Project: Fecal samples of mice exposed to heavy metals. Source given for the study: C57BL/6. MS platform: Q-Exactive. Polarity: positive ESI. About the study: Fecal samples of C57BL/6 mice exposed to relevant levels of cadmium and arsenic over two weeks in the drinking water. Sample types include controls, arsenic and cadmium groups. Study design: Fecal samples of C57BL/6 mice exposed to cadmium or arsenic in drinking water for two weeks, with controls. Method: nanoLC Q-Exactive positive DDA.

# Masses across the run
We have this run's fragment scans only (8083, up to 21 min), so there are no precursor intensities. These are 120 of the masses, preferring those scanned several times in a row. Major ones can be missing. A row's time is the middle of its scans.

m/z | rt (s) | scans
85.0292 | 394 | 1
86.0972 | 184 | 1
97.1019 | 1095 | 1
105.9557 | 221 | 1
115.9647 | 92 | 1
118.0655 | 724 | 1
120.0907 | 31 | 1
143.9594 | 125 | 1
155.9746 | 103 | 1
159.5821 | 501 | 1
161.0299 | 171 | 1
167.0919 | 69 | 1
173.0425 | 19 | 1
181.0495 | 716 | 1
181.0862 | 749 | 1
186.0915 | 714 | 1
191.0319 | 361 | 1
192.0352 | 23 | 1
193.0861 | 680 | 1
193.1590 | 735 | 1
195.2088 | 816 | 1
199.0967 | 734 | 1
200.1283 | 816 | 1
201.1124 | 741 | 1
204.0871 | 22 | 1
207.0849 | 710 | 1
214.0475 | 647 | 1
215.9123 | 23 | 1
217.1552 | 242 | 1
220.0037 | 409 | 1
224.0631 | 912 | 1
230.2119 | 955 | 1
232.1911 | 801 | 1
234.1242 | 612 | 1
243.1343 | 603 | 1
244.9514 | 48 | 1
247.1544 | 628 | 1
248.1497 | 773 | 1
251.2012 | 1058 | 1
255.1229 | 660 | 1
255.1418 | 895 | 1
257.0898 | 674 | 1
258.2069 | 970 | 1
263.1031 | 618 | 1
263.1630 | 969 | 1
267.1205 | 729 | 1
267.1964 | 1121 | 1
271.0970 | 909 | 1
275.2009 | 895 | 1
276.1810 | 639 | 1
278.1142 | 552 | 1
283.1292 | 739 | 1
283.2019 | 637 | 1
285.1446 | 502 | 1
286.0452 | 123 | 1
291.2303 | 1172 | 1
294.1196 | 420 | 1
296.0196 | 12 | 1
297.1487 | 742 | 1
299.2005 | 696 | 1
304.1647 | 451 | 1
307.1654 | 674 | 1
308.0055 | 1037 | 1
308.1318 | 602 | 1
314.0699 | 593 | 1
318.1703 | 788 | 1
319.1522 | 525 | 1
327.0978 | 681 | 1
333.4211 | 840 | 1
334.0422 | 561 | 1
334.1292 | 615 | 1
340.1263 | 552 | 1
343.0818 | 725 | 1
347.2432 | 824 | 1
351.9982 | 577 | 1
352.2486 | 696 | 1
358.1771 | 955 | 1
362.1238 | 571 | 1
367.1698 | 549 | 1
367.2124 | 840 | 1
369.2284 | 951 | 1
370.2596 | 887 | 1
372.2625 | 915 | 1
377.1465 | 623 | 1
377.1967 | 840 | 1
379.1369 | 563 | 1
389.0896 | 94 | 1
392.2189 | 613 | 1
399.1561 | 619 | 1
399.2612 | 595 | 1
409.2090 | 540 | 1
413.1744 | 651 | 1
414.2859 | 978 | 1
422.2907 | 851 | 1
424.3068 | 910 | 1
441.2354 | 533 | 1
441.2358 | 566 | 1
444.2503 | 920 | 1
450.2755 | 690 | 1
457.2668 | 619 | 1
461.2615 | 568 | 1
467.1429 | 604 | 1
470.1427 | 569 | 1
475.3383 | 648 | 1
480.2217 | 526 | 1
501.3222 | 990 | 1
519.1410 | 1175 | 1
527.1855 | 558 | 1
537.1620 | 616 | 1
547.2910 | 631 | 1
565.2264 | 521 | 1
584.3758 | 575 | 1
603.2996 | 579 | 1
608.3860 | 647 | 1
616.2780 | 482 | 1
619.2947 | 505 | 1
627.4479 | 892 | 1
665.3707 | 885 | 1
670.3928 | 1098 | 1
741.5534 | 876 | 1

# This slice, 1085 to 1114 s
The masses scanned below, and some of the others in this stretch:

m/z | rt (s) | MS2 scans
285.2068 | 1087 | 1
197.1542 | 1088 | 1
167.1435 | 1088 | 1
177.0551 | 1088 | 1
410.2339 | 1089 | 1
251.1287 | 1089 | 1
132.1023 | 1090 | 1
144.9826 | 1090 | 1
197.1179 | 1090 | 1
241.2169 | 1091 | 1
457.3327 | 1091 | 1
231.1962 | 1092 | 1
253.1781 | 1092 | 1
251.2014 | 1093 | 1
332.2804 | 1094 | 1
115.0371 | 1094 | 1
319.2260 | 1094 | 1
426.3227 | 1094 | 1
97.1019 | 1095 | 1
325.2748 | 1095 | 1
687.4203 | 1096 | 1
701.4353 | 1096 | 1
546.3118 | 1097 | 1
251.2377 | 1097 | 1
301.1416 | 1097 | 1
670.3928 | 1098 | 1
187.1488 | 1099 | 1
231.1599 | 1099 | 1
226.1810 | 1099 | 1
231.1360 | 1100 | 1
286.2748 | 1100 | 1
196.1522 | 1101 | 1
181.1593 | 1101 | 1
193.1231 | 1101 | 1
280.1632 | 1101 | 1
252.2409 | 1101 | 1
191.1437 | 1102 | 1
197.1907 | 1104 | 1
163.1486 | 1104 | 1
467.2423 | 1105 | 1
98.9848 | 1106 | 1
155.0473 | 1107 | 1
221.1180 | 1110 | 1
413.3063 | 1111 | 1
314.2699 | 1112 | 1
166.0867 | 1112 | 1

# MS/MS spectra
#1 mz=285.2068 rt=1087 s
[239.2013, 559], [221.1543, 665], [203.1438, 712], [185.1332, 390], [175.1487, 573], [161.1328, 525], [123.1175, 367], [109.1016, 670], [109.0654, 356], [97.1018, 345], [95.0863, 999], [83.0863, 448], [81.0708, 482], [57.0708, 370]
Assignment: Tentatively the lipid FA 14:2;O2 ethyl ester (C16H28O4, [M+H]+). Confidence 0.55.
Assigned peaks:
57.0708 C4H9+
81.0708 C6H9+
83.0863 C6H11+
95.0863 C7H11+ (loss of C9H18O4)
97.1018 C7H13+ (loss of C9H16O4)
109.0654 C7H9O+ (loss of C9H20O3)
109.1016 C8H13+ (loss of C8H16O4)
123.1175 C9H15+ (loss of C7H14O4)
175.1487 C13H19+
185.1332 C14H17+
203.1438 C14H19O+
221.1543 C14H21O2+
239.2013 C15H27O2+ (loss of CH2O2)

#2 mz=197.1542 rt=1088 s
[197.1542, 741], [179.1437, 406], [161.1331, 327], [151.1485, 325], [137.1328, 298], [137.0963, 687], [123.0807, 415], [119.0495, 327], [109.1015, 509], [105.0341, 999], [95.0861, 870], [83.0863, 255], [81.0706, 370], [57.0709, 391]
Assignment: Ion formula C12H21O2+; adduct and structure open. Confidence 1.00.
Assigned peaks:
57.0709 C4H9+ (loss of C8H12O2)
81.0706 C6H9+ (loss of C6H12O2)
83.0863 C6H11+ (loss of C6H10O2)
95.0861 C7H11+ (loss of C5H10O2)
109.1015 C8H13+ (loss of C4H8O2)
123.0807 C8H11O+ (loss of C4H10O)
137.0963 C9H13O+ (loss of C3H8O)
137.1328 C10H17+ (loss of C2H4O2)
151.1485 C11H19+ (loss of CH2O2)
161.1331 C12H17+ (loss of 2 H2O)
179.1437 C12H19O+ (loss of H2O)
197.1542 precursor

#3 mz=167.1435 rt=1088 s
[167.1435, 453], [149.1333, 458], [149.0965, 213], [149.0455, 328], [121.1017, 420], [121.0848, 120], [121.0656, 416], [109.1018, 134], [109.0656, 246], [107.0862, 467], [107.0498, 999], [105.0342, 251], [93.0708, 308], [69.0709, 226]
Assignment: Ion formula C11H19O+; adduct and structure open. Confidence 1.00.
Assigned peaks:
69.0709 C5H9+ (loss of C6H10O)
93.0708 C7H9+ (loss of C4H10O)
107.0862 C8H11+ (loss of C3H8O)
109.0656 C7H9O+ (loss of C4H10)
109.1018 C8H13+ (loss of C3H6O)
121.1017 C9H13+ (loss of C2H6O)
149.1333 C11H17+ (loss of H2O)
167.1435 precursor

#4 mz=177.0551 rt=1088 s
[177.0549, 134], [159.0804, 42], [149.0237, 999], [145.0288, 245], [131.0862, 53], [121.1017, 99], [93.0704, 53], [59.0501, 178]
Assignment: Ion formula C10H9O3+; adduct and structure open. Confidence 0.96.
Assigned peaks:
93.0704 C7H9+ (loss of C3O3)
145.0288 C9H5O2+ (loss of CH4O)
149.0237 C8H5O3+ (loss of C2H4)
177.0549 precursor

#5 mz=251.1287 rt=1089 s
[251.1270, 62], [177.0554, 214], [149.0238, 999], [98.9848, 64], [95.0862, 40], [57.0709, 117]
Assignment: Ion C14H19O4+, likely [M+H]+ of C14H18O4; structure open. Confidence 1.00. Likely class: Benzene and substituted derivatives.
Assigned peaks:
57.0709 C4H9+ (loss of C10H10O4)
95.0862 C7H11+ (loss of C7H8O4)
149.0238 C8H5O3+ (loss of C6H14O)
177.0554 C10H9O3+ (loss of C4H10O)
251.1270 precursor
Ranked candidates for C14H18O4 [M+H]+:
2-O-butyl 1-O-ethyl benzene-1,2-dicarboxylate, CCCCOC(=O)c1ccccc1C(=O)OCC, p=0.07
1-O-ethyl 2-O-(2-methylpropyl) benzene-1,2-dicarboxylate, CCOC(=O)c1ccccc1C(=O)OCC(C)C, p=0.04
something else, p=0.89

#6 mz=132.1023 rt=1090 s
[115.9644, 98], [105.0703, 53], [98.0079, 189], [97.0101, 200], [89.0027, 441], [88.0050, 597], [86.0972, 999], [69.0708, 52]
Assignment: Ion C6H14NO2+, likely [M+H]+ of C6H13NO2; structure open. Some main peaks are unassigned, so the spectrum may be mixed.

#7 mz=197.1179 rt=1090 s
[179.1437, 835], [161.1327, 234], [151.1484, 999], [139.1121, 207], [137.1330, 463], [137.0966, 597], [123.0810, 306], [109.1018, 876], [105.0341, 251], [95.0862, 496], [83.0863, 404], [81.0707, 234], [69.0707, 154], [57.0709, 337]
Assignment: Ion formula C11H17O3+; adduct and structure open. Confidence 1.00.
Assigned peaks:
57.0709 C4H9+ (loss of C7H8O3)
69.0707 C5H9+ (loss of C6H8O3)
81.0707 C6H9+ (loss of C5H8O3)
83.0863 C6H11+ (loss of C5H6O3)
95.0862 C7H11+ (loss of C4H6O3)
105.0341 C7H5O+
109.1018 C8H13+ (loss of C3H4O3)
123.0810 C8H11O+ (loss of C3H6O2)
137.0966 C9H13O+ (loss of C2H4O2)
139.1121 C9H15O+ (loss of C2H2O2)

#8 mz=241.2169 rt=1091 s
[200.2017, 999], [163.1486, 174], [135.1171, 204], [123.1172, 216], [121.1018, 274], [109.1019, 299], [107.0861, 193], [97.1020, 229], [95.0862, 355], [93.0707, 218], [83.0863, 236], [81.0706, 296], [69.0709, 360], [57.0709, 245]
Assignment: Ion formula C15H29O2+; adduct and structure open. Confidence 1.00.
Assigned peaks:
57.0709 C4H9+ (loss of C11H20O2)
69.0709 C5H9+ (loss of C10H20O2)
81.0706 C6H9+ (loss of C9H20O2)
83.0863 C6H11+ (loss of C9H18O2)
93.0707 C7H9+
95.0862 C7H11+ (loss of C8H18O2)
97.1020 C7H13+ (loss of C8H16O2)
107.0861 C8H11+
109.1019 C8H13+ (loss of C7H16O2)
121.1018 C9H13+
123.1172 C9H15+ (loss of C6H14O2)
163.1486 C12H19+

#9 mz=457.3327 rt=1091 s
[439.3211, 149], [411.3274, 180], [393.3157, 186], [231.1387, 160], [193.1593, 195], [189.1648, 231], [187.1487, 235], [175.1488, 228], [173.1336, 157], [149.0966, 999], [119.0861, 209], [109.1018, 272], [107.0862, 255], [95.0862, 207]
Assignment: Ion C29H45O4+, likely [M+H]+ of C29H44O4; structure open. Confidence 0.85.
Assigned peaks:
95.0862 C7H11+
107.0862 C8H11+
109.1018 C8H13+
119.0861 C9H11+
149.0966 C10H13O+
173.1336 C13H17+
175.1488 C13H19+
187.1487 C14H19+
189.1648 C14H21+
193.1593 C13H21O+
231.1387 C15H19O2+
393.3157 C28H41O+ (loss of CH2O2 + H2O)
411.3274 C28H43O2+ (loss of CH2O2)
439.3211 C29H43O3+ (loss of H2O)
Ranked candidates for C29H44O4 [M+H]+:
30-Norhederagenin, C=C1CCC2(C(=O)O)CCC3(C)C(=CCC4C5(C)CCC(O)C(C)(CO)C5CCC43C)C2C1, p=0.11
CC(C)=CCCC1=C2C(CC3(C)C2CC(O)C2C4(C)CCC(O)C(C)C4CCC23C)OC1=O, p=0.04
something else, p=0.85

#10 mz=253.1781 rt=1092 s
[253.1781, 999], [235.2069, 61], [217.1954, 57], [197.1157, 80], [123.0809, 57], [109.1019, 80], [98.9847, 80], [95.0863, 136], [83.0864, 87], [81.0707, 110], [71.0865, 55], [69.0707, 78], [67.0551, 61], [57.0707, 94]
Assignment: Ion C13H26NaO3+, likely [M+Na]+ of C13H26O3; structure open. This ion alone may not settle the call. Confidence 0.92.
Assigned peaks:
57.0707 C4H9+ (loss of C9H17NaO3)
67.0551 C5H7+
69.0707 C5H9+ (loss of C8H17NaO3)
71.0865 C5H11+ (loss of C8H15NaO3)
81.0707 C6H9+
83.0864 C6H11+ (loss of C7H15NaO3)
95.0863 C7H11+
109.1019 C8H13+
123.0809 C8H11O+
197.1157 C9H18NaO3+ (loss of C4H8)
253.1781 precursor

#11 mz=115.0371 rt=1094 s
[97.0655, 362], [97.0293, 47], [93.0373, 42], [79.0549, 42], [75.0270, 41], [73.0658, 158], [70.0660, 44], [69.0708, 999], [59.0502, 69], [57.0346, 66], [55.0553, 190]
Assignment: Best ion formula, uncertain: C3H8NaO3+. This ion alone may not settle the call. Some main peaks are unassigned, so the spectrum may be mixed.

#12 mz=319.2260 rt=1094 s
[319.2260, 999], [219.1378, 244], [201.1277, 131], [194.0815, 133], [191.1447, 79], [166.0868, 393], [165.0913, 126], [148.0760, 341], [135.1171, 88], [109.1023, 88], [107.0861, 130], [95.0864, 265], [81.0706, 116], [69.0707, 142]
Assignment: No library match. No confident formula. By mass alone: 135.1171 C10H15+, 109.1023 C8H13+, 107.0861 C8H11+, 95.0864 C7H11+, 81.0706 C6H9+, 69.0707 C5H9+.

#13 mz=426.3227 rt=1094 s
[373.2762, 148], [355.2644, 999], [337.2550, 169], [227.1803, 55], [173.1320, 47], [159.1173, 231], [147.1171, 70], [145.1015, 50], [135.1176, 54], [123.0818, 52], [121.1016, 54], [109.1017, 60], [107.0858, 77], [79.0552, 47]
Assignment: [M+NH4]+ of C24H40O5; best candidate, uncertain: Muricholic acid, CC(CCC(=O)O)C1CCC2C3C(O)C(O)C4CC(O)CCC4(C)C3CCC12C. Confidence 0.70. Likely class: Steroids and steroid derivatives.
Assigned peaks:
79.0552 C6H7+
107.0858 C8H11+
109.1017 C8H13+
121.1016 C9H13+
123.0818 C8H11O+
135.1176 C10H15+
145.1015 C11H13+
147.1171 C11H15+
159.1173 C12H15+
227.1803 C17H23+
337.2550 C24H33O+
355.2644 C24H35O2+
373.2762 C24H37O3+ (loss of 2 H2O + NH3)
Ranked candidates for C24H40O5 [M+NH4]+:
Muricholic acid, CC(CCC(=O)O)C1CCC2C3C(O)C(O)C4CC(O)CCC4(C)C3CCC12C, p=0.70
CC(CCC(=O)O)C1CCC2C3C(O)CC4CC(O)CCC4(C)C3C(O)CC12C, p=0.05
something else, p=0.25

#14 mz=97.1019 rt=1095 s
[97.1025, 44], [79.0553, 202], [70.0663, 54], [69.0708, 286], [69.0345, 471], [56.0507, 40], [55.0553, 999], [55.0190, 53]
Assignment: Ion formula C7H13+; adduct and structure open. Confidence 0.99.
Assigned peaks:
55.0553 C4H7+ (loss of C3H6)
69.0708 C5H9+ (loss of C2H4)
97.1025 precursor

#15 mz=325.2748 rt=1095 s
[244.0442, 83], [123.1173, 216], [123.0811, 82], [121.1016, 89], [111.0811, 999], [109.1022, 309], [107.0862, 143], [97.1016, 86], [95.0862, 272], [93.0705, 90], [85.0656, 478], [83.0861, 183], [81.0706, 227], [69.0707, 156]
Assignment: Level 3: related to FA 20:3, with +H2O (+18.0106 Da). (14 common, 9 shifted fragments) Ion formula C20H37O3+. The link is tentative.
Assigned peaks:
69.0707 C5H9+
81.0706 C6H9+
83.0861 C6H11+
85.0656 C5H9O+
93.0705 C7H9+
95.0862 C7H11+
97.1016 C7H13+
107.0862 C8H11+
109.1022 C8H13+
111.0811 C7H11O+
121.1016 C9H13+
123.0811 C8H11O+
123.1173 C9H15+

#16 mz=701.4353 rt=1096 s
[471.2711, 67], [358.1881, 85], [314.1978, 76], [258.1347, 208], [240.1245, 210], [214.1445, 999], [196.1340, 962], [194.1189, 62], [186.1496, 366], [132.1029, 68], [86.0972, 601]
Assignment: Ion C34H61N4O11+, likely [M+NH4]+ of C34H57N3O11; structure open. Confidence 0.94. Likely class: Peptidomimetics.
Assigned peaks:
86.0972 C5H12N+
132.1029 C6H14NO2+
186.1496 C10H20NO2+
194.1189 C11H16NO2+
196.1340 C11H18NO2+
214.1445 C11H20NO3+
240.1245 C12H18NO4+
258.1347 C12H20NO5+
314.1978 C16H28NO5+
358.1881 C17H28NO7+
471.2711 C23H39N2O8+
Ranked candidates for C34H57N3O11 [M+NH4]+:
CCC(C(=O)O)C1C(=O)OC(C(C)C)C(=O)N(C)C(C(C)C)C(=O)OC(C(C)C)C(=O)N(C)C(C(C)C)C(=O)OC(C(C)C)C(=O)N1C (in silico), p=0.06
CC(C)C1OC(=O)C(C(C)C)N(C)C(=O)C(C(C)C)OC(=O)C(C(C)CC(=O)O)N(C)C(=O)C(C(C)C)OC(=O)C(C(C)C)N(C)C1=O (in silico), p=0.04
CCC(C(=O)O)C1OC(=O)C(C(C)C)N(C)C(=O)C(C(C)C)OC(=O)C(C(C)C)N(C)C(=O)C(C(C)C)OC(=O)C(C(C)C)N(C)C1=O (in silico), p=0.03
something else, p=0.87

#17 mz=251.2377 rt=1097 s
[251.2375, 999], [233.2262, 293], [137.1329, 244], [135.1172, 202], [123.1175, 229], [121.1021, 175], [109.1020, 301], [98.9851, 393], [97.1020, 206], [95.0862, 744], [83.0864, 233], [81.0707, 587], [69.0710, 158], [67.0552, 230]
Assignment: Ion formula C17H31O+; adduct and structure open. Confidence 1.00.
Assigned peaks:
67.0552 C5H7+ (loss of C12H24O)
69.0710 C5H9+ (loss of C12H22O)
81.0707 C6H9+ (loss of C11H22O)
83.0864 C6H11+ (loss of C11H20O)
95.0862 C7H11+ (loss of C10H20O)
97.1020 C7H13+ (loss of C10H18O)
109.1020 C8H13+ (loss of C9H18O)
121.1021 C9H13+ (loss of C8H18O)
123.1175 C9H15+ (loss of C8H16O)
135.1172 C10H15+ (loss of C7H16O)
137.1329 C10H17+ (loss of C7H14O)
251.2375 precursor

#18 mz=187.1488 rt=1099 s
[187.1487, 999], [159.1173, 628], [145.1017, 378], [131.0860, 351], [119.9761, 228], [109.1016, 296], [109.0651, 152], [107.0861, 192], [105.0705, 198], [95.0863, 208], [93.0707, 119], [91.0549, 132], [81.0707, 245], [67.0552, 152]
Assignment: Ion formula C14H19+; adduct and structure open. Confidence 0.98.
Assigned peaks:
67.0552 C5H7+ (loss of C9H12)
81.0707 C6H9+ (loss of C8H10)
91.0549 C7H7+ (loss of C7H12)
93.0707 C7H9+ (loss of C7H10)
95.0863 C7H11+ (loss of C7H8)
105.0705 C8H9+ (loss of C6H10)
107.0861 C8H11+ (loss of C6H8)
109.1016 C8H13+ (loss of C6H6)
131.0860 C10H11+ (loss of C4H8)
145.1017 C11H13+ (loss of C3H6)
159.1173 C12H15+ (loss of C2H4)
187.1487 precursor

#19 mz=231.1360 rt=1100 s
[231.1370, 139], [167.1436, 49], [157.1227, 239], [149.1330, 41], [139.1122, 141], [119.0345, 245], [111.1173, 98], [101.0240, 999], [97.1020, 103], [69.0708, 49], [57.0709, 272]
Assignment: Ion formula C13H20NaO2+; adduct and structure open. This ion alone may not settle the call. Some main peaks are unassigned, so the spectrum may be mixed.

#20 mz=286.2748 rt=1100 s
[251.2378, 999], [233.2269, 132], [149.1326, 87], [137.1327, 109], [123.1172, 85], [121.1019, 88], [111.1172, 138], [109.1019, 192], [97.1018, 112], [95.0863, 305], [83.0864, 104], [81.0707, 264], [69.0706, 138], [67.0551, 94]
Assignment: Ion C17H36NO2+, likely [M+NH4]+ of C17H32O2; structure open. Confidence 0.98.
Assigned peaks:
67.0551 C5H7+
69.0706 C5H9+
81.0707 C6H9+
83.0864 C6H11+
95.0863 C7H11+
97.1018 C7H13+ (loss of C10H23NO2)
109.1019 C8H13+
111.1172 C8H15+ (loss of C9H21NO2)
121.1019 C9H13+
123.1172 C9H15+
137.1327 C10H17+
149.1326 C11H17+
233.2269 C17H29+ (loss of 2 H2O + NH3)
251.2378 C17H31O+ (loss of H2O + NH3)
Ranked candidates for C17H32O2 [M+NH4]+:
pentadec-14-enyl acetate, C=CCCCCCCCCCCCCCOC(C)=O, p=0.06
16-oxoheptadecanal, CC(=O)CCCCCCCCCCCCCCC=O, p=0.04
something else, p=0.90

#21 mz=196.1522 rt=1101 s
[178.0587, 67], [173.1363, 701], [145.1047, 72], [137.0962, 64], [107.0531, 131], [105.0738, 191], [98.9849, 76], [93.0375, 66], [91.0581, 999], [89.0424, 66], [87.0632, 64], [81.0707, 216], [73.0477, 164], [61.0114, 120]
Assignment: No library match. No confident formula.

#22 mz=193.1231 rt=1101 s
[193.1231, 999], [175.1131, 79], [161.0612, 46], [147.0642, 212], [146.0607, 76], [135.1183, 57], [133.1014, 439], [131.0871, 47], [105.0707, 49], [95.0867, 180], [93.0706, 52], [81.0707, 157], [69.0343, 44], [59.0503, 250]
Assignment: Ion C12H17O2+, likely [M+H]+ of C12H16O2; structure open. Confidence 0.81.
Assigned peaks:
59.0503 C3H7O+ (loss of C9H10O)
69.0343 C4H5O+ (loss of C8H12O)
81.0707 C6H9+ (loss of C6H8O2)
93.0706 C7H9+ (loss of C5H8O2)
95.0867 C7H11+ (loss of C5H6O2)
105.0707 C8H9+ (loss of C4H8O2)
131.0871 C10H11+ (loss of C2H6O2)
133.1014 C10H13+ (loss of C2H4O2)
135.1183 C10H15+ (loss of C2H2O2)
175.1131 C12H15O+ (loss of H2O)
193.1231 precursor

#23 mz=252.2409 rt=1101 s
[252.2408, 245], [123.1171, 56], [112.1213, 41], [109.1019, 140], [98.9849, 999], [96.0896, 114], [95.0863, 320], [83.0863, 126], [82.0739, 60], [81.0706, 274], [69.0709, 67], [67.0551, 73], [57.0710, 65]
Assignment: Best ion formula, uncertain: C17H31O+. What was isolated is the M+1 isotope of that ion.

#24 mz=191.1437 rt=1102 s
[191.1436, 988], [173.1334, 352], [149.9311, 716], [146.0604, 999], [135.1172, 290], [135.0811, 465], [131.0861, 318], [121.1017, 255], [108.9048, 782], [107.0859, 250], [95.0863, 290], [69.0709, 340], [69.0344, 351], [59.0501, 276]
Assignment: Best ion formula, uncertain: C13H19O+. This ion alone may not settle the call. Confidence 0.89.
Assigned peaks:
59.0501 C3H7O+ (loss of C10H12)
69.0344 C4H5O+ (loss of C9H14)
69.0709 C5H9+ (loss of C8H10O)
95.0863 C7H11+ (loss of C6H8O)
107.0859 C8H11+ (loss of C5H8O)
121.1017 C9H13+ (loss of C4H6O)
131.0861 C10H11+ (loss of C3H8O)
135.0811 C9H11O+ (loss of C4H8)
135.1172 C10H15+ (loss of C3H4O)
173.1334 C13H17+ (loss of H2O)
191.1436 precursor

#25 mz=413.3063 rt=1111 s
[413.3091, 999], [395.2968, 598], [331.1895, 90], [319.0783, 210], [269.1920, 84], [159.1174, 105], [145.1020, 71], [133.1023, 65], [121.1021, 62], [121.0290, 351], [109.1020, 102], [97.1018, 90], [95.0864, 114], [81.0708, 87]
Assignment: Ion formula C27H41O3+; adduct and structure open. Confidence 1.00. Likely class: Steroids and steroid derivatives.
Assigned peaks:
81.0708 C6H9+
95.0864 C7H11+
97.1018 C7H13+
109.1020 C8H13+
121.0290 C7H5O2+
121.1021 C9H13+
133.1023 C10H13+
145.1020 C11H13+
159.1174 C12H15+
269.1920 C19H25O+ (loss of C8H16O2)
395.2968 C27H39O2+ (loss of H2O)
413.3091 precursor
Ranked candidates:
Calcipotriol, C=C1C(=CC=C2CCCC3(C)C2CCC3C(C)C=CC(O)C2CC2)CC(O)CC1O as [M+H]+, p=0.36
CC(CCCC(C)C1CCC2C3C(O)CC4=CC(=O)CCC4(C)C3CCC12C)C(=O)O as [M+H-H2O]+, p=0.10
something else, p=0.54

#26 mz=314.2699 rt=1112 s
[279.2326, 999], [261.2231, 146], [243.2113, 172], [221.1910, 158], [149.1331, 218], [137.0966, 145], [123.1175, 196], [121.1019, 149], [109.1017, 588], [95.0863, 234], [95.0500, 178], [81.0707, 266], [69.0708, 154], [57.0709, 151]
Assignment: Ion C18H36NO3+, likely [M+NH4]+ of C18H32O3; structure open. Confidence 0.97.
Assigned peaks:
57.0709 C4H9+
69.0708 C5H9+
81.0707 C6H9+
95.0500 C6H7O+
95.0863 C7H11+
109.1017 C8H13+
121.1019 C9H13+
123.1175 C9H15+ (loss of C9H21NO3)
137.0966 C9H13O+
149.1331 C11H17+
221.1910 C15H25O+
243.2113 C18H27+
261.2231 C18H29O+ (loss of 2 H2O + NH3)
279.2326 C18H31O2+ (loss of H2O + NH3)

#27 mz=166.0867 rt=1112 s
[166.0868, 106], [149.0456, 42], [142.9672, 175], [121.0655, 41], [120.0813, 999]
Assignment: Ion C9H12NO2+, likely [M+H]+ of C9H11NO2; structure open. Confidence 0.99.
Assigned peaks:
120.0813 C8H10N+ (loss of CH2O2)
121.0655 C8H9O+ (loss of CH3NO)
166.0868 precursor
Ranked candidates for C9H11NO2 [M+H]+:
Phenylalanine, NC(Cc1ccccc1)C(=O)O, p=0.21
something else, p=0.79

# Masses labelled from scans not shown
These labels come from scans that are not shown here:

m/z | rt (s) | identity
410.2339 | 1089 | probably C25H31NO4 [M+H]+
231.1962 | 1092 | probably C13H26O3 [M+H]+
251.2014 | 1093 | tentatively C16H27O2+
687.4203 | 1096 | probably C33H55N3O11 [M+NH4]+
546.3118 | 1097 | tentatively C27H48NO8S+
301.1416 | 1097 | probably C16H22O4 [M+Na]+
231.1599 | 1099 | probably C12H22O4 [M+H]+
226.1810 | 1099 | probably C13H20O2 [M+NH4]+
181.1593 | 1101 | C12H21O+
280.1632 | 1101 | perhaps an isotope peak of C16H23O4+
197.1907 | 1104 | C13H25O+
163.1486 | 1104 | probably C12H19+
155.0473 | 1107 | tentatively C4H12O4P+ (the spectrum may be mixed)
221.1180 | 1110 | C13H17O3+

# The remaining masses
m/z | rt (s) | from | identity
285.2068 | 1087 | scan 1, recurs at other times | tentatively FA 14:2;O2 ethyl ester, C16H28O4 [M+H]+ (perhaps background, or a peak's tail)
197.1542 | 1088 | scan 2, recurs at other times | C12H21O2+ (perhaps background, or a peak's tail)
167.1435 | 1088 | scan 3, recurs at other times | C11H19O+ (perhaps background, or a peak's tail)
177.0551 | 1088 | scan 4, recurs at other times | C10H9O3+ (perhaps background, or a peak's tail)
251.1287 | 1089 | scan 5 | probably C14H18O4 [M+H]+
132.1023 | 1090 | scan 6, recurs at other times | probably C6H13NO2 [M+H]+ (the spectrum may be mixed) (perhaps background, or a peak's tail)
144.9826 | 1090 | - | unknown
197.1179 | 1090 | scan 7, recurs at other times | C11H17O3+ (perhaps background, or a peak's tail)
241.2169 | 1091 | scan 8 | C15H29O2+
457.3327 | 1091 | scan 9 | probably C29H44O4 [M+H]+
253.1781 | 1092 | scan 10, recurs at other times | probably C13H26O3 [M+Na]+ (perhaps background, or a peak's tail)
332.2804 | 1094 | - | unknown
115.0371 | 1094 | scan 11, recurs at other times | tentatively C3H8NaO3+ (the spectrum may be mixed) (perhaps background, or a peak's tail)
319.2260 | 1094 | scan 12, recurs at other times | unknown (perhaps background, or a peak's tail)
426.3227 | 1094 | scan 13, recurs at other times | tentatively Muricholic acid, C24H40O5 [M+NH4]+ (perhaps background, or a peak's tail)
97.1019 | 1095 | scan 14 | C7H13+
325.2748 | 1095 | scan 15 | C20H37O3+
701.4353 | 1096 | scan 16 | probably C34H57N3O11 [M+NH4]+
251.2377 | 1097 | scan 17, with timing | probably [M+H-H2O]+ of the molecule that gives 286.2748 (C17H32O2)
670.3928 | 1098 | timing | probably [M+H]+ of the molecule that gives 687.4203 (C33H55N3O11)
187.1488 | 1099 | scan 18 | C14H19+
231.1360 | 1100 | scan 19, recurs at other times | probably C13H20NaO2+ (the spectrum may be mixed) (perhaps background, or a peak's tail)
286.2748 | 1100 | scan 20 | probably C17H32O2 [M+NH4]+
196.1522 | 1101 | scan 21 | unknown
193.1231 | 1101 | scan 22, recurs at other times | probably C12H16O2 [M+H]+ (perhaps background, or a peak's tail)
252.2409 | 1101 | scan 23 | perhaps an isotope peak of C17H31O+
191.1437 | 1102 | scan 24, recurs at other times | tentatively C13H19O+ (perhaps background, or a peak's tail)
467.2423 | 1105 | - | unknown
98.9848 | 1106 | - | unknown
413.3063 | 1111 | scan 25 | C27H41O3+
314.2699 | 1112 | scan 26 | probably C18H32O3 [M+NH4]+
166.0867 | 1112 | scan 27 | probably C9H11NO2 [M+H]+

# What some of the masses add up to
- At 1096 s, 2 masses probably come from one molecule, C33H55N3O11: 687.4203 [M+NH4]+ and 670.3928 [M+H]+.
- At 1100 s, 2 masses probably come from one molecule, C17H32O2: 286.2748 [M+NH4]+ and 251.2377 [M+H-H2O]+.